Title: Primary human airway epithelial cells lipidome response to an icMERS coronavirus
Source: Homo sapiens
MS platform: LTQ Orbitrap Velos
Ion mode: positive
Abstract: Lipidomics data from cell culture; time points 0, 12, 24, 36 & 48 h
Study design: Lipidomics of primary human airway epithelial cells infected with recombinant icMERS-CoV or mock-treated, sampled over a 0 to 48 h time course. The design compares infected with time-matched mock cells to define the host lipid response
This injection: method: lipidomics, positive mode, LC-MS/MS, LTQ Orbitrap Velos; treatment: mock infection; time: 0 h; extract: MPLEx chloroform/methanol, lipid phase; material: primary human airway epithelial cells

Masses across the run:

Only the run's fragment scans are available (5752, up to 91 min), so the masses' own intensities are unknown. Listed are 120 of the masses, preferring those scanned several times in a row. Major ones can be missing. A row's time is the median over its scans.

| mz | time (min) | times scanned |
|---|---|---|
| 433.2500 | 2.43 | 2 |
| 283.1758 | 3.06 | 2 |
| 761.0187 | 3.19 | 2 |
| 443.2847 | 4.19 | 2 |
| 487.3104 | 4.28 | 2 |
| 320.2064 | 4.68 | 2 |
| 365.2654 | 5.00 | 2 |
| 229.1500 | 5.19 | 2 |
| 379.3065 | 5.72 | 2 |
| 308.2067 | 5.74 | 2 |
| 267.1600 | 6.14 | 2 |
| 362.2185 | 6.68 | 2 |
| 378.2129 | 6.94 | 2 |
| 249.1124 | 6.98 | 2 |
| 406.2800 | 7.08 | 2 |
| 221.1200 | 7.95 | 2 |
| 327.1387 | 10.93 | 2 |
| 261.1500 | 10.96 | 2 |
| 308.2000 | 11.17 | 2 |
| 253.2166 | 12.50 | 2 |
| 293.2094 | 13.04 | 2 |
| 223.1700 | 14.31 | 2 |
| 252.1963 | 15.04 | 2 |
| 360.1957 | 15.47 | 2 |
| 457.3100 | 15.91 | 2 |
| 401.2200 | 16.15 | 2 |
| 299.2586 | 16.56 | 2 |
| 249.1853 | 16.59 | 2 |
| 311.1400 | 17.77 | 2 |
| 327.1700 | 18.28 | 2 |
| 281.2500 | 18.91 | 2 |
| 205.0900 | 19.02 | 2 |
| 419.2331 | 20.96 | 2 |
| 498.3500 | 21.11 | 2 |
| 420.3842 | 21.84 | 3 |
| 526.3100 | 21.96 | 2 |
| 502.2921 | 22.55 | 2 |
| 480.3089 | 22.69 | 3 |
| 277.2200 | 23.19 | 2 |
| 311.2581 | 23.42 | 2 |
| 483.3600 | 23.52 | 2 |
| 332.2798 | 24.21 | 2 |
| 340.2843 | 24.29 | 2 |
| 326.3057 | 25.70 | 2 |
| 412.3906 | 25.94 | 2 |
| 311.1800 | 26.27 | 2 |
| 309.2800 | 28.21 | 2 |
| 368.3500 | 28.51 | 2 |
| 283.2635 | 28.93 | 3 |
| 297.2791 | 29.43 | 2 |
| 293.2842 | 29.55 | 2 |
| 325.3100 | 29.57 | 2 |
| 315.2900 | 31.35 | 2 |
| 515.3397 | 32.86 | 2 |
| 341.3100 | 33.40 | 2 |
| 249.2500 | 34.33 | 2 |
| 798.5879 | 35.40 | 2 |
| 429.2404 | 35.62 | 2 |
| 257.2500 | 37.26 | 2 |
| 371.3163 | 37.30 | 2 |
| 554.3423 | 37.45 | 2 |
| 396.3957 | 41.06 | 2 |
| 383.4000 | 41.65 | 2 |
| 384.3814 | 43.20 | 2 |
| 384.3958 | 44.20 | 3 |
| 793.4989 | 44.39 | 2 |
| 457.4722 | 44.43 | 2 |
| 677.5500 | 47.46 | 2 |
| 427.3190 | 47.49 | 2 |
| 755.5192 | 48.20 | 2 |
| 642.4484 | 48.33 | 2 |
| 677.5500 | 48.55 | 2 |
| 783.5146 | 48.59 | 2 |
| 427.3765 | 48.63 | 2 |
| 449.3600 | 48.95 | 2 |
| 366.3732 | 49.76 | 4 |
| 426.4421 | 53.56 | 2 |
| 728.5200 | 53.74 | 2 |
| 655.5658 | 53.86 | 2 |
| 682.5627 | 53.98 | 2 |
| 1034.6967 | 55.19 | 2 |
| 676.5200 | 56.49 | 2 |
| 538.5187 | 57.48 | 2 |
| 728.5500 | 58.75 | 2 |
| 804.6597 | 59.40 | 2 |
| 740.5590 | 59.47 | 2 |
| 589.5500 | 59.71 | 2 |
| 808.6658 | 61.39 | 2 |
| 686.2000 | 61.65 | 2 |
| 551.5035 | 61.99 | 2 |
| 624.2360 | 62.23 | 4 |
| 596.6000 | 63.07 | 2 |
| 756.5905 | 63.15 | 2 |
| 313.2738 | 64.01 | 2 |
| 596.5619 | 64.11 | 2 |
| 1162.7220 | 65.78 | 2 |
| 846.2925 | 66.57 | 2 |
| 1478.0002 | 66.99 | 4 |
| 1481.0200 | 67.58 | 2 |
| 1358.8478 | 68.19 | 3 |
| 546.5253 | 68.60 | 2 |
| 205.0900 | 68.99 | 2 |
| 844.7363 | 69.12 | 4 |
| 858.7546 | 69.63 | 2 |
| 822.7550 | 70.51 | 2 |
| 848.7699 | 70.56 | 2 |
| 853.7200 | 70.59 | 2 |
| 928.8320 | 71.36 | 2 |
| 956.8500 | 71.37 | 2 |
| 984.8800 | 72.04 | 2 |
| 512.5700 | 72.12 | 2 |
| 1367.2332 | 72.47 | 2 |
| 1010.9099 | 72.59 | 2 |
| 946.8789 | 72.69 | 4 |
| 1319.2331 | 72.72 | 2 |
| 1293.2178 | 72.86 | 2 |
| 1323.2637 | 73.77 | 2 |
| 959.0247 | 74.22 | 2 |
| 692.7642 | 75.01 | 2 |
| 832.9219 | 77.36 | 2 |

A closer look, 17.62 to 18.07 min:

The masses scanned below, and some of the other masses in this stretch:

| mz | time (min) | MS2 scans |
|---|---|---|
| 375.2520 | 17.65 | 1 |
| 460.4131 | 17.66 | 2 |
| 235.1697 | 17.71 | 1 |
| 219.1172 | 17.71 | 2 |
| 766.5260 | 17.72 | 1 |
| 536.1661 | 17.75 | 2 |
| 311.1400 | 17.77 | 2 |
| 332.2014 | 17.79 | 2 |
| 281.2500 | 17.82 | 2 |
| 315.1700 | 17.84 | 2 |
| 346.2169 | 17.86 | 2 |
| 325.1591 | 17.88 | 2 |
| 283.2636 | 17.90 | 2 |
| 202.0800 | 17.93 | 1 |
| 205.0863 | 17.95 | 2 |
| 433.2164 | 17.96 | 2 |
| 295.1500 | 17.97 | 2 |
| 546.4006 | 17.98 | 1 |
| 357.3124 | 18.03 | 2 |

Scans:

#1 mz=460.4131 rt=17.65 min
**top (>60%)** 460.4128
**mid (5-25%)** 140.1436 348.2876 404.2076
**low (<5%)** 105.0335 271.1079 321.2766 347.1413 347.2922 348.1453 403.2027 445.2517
Tentative composition C28H55NNaO2+.
Chance of each structure for C28H55NO2 [M+Na]+:
- (2,2,6,6-tetramethylpiperidin-4-yl) nonadecanoate, CCCCCCCCCCCCCCCCCCC(=O)OC1CC(C)(C)NC(C)(C)C1, p=47%
- something else, p=53%
Annotated peaks:
- 460.4128: C28H55NNaO2+ precursor
- 348.2876: C20H39NNaO2+ (loss of C8H16)
- 347.2922: C21H40NaO2+ (loss of C7H15N)
- 321.2766: C19H38NaO2+ (loss of C9H17N)
- 140.1436: C9H18N+

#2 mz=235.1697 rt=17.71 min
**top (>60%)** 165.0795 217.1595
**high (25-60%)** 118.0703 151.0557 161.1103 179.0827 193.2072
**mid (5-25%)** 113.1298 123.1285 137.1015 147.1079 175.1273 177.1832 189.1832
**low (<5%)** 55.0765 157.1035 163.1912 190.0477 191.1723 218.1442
Tentative composition C15H23O2+. Some main peaks are unassigned, so the spectrum may be mixed.

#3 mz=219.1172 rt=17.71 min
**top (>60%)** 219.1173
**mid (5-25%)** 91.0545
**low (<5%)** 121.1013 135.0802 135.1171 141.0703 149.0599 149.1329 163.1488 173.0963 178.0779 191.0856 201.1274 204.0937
Tentative composition C17H15+.
Annotated peaks:
- 219.1173: C17H15+ precursor
- 204.0937: C16H12+•
- 191.0856: C15H11+ (loss of C2H4)
- 178.0779: C14H10+•
- 141.0703: C11H9+ (loss of C6H6)
- 91.0545: C7H7+ (loss of C10H8)

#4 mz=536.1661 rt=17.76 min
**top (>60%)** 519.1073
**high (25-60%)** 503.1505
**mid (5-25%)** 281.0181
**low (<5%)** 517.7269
Likely siloxane background ion. This scan alone may not settle the call.

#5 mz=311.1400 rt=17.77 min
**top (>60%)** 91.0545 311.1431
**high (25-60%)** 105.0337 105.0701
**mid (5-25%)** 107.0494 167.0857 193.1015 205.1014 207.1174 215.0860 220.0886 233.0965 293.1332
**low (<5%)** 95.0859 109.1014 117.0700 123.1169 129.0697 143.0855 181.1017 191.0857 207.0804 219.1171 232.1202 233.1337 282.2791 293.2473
By mass alone: 107.0494 C7H7O+, 105.0701 C8H9+, 91.0545 C7H7+. Commonly read as 91.0545 (benzyl or tropylium), though other structures fit.

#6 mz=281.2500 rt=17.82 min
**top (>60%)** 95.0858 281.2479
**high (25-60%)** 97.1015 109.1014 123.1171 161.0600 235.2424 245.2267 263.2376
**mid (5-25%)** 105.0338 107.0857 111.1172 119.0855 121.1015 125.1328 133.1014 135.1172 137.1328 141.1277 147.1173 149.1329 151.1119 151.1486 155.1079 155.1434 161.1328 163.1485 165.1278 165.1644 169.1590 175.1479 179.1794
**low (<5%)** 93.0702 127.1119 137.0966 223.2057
By mass alone: 165.1644 C12H21+.

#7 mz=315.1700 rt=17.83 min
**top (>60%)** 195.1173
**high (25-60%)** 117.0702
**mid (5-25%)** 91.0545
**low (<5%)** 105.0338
By mass alone: 117.0702 C9H9+, 91.0545 C7H7+. Commonly read as 91.0545 (benzyl or tropylium), though other structures fit.

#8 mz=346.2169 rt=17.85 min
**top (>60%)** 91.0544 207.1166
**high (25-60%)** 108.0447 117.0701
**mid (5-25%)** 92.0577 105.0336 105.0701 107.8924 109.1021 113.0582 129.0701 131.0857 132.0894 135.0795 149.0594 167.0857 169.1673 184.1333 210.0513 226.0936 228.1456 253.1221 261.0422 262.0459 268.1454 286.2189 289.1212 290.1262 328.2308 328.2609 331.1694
Tentative composition C24H28NO+.
Annotated peaks:
- 207.1166: C16H15+ (loss of C8H13NO)
- 167.0857: C13H11+ (loss of C11H17NO)
- 131.0857: C10H11+
- 129.0701: C10H9+
- 117.0701: C9H9+
- 109.1021: C8H13+
- 108.0447: C6H6NO+
- 105.0701: C8H9+
- 105.0336: C7H5O+
- 91.0544: C7H7+

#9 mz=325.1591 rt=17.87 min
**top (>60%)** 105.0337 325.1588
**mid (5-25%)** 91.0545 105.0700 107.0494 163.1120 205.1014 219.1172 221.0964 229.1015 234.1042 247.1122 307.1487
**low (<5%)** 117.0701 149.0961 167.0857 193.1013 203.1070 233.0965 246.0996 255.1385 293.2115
Tentative composition C24H21O+.
Annotated peaks:
- 325.1588: C24H21O+ precursor
- 307.1487: C24H19+ (loss of H2O)
- 247.1122: C18H15O+ (loss of C6H6)
- 229.1015: C18H13+ (loss of C6H8O)
- 221.0964: C16H13O+ (loss of C8H8)
- 219.1172: C17H15+ (loss of C7H6O)
- 205.1014: C16H13+ (loss of C8H8O)
- 107.0494: C7H7O+
- 105.0700: C8H9+
- 105.0337: C7H5O+
- 91.0545: C7H7+

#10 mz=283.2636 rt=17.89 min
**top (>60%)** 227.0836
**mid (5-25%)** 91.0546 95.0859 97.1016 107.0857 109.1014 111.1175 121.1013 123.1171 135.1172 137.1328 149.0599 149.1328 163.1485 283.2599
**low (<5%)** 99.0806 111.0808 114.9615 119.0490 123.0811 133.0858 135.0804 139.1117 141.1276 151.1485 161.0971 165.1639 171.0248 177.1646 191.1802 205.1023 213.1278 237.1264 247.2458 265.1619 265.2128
Ion C18H35O2+, likely [M+H]+ of C18H34O2; structure open.

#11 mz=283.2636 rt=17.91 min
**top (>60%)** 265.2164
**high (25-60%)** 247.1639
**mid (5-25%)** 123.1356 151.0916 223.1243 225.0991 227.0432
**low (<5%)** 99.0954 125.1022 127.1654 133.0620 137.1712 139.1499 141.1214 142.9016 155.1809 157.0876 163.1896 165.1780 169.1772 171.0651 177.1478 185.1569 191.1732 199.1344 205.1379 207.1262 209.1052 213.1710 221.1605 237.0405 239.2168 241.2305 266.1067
Composition C18H35O2+; not identified further. This scan alone may not settle the call. Some main peaks are unassigned, so the spectrum may be mixed.

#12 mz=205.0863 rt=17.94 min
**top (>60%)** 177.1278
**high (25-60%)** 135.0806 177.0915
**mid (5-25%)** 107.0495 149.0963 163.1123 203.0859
Tentative composition C12H13O3+.

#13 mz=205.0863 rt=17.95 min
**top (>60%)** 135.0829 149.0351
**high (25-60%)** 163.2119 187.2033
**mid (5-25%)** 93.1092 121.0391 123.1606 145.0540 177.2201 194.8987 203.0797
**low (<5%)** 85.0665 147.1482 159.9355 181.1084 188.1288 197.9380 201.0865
Tentative composition C12H13O3+. This scan alone may not settle the call. Some main peaks are unassigned, so the spectrum may be mixed.

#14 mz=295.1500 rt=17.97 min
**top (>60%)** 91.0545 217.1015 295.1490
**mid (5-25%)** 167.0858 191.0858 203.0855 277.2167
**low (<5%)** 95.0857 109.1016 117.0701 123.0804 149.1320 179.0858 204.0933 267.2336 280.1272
Tentative composition C23H19+.
Annotated peaks:
- 295.1490: C23H19+ precursor
- 217.1015: C17H13+ (loss of C6H6)
- 203.0855: C16H11+ (loss of C7H8)
- 191.0858: C15H11+ (loss of C8H8)
- 167.0858: C13H11+ (loss of C10H8)
- 91.0545: C7H7+

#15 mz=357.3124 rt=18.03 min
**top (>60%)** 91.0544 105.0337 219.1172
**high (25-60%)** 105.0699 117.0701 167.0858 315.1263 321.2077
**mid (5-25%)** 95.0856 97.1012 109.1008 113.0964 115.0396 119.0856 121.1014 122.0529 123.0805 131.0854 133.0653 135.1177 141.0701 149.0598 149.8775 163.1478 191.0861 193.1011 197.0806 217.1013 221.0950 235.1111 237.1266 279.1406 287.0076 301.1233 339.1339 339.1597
Tentative composition C20H41N2O3+. This spectrum alone may not be enough to confirm it.
Chance of each structure for C20H40N2O3 [M+H]+:
- carboxymethyl-dimethyl-[3-(tridecanoylamino)propyl]azanium, CCCCCCCCCCCCC(=O)NCCC[N+](C)(C)CC(=O)[O-], p=18%
- 2,5-diaminopentanoic acid pentadecanoic acid, CCCCCCCCCCCCCCC(=O)NC(CCCN)C(=O)O, p=12%
- something else, p=70%
Annotated peaks:
- 163.1478: C12H19+
- 149.0598: C9H9O2+
- 141.0701: C11H9+
- 135.1177: C10H15+
- 133.0653: C9H9O+
- 131.0854: C10H11+
- 123.0805: C8H11O+
- 121.1014: C9H13+
- 119.0856: C9H11+
- 117.0701: C9H9+
- 115.0396: C5H7O3+
- 113.0964: C7H13O+
- 109.1008: C8H13+
- 105.0699: C8H9+
- 105.0337: C7H5O+
- 97.1012: C7H13+
- 95.0856: C7H11+
- 91.0544: C7H7+

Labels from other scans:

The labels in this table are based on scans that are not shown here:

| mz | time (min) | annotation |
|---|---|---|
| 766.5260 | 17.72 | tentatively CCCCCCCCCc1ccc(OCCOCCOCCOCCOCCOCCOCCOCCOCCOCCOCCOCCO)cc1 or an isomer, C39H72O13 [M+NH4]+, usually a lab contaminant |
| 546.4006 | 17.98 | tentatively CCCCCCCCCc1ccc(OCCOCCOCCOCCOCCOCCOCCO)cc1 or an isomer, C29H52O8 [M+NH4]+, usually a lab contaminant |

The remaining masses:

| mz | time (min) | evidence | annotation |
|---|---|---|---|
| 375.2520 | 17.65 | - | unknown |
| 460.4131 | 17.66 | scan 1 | tentatively C28H55NNaO2+ |
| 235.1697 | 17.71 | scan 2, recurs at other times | tentatively C15H23O2+ (the spectrum may be mixed) (perhaps background, or a peak's tail) |
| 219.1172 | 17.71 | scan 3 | tentatively C17H15+ |
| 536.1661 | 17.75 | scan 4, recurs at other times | probably a siloxane background ion (perhaps background, or a peak's tail) |
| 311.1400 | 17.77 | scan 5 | unknown |
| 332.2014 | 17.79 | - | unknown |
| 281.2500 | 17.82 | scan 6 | unknown |
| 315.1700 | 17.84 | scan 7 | unknown |
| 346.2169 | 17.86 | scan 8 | tentatively C24H28NO+ |
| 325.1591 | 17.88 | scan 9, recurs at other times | tentatively C24H21O+ (perhaps background, or a peak's tail) |
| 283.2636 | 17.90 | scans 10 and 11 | probably C18H34O2 [M+H]+ |
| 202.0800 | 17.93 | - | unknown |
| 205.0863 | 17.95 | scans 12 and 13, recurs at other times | tentatively C12H13O3+ (perhaps background, or a peak's tail) |
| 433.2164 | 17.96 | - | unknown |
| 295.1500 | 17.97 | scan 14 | tentatively C23H19+ |
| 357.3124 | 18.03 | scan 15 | tentatively C20H41N2O3+ |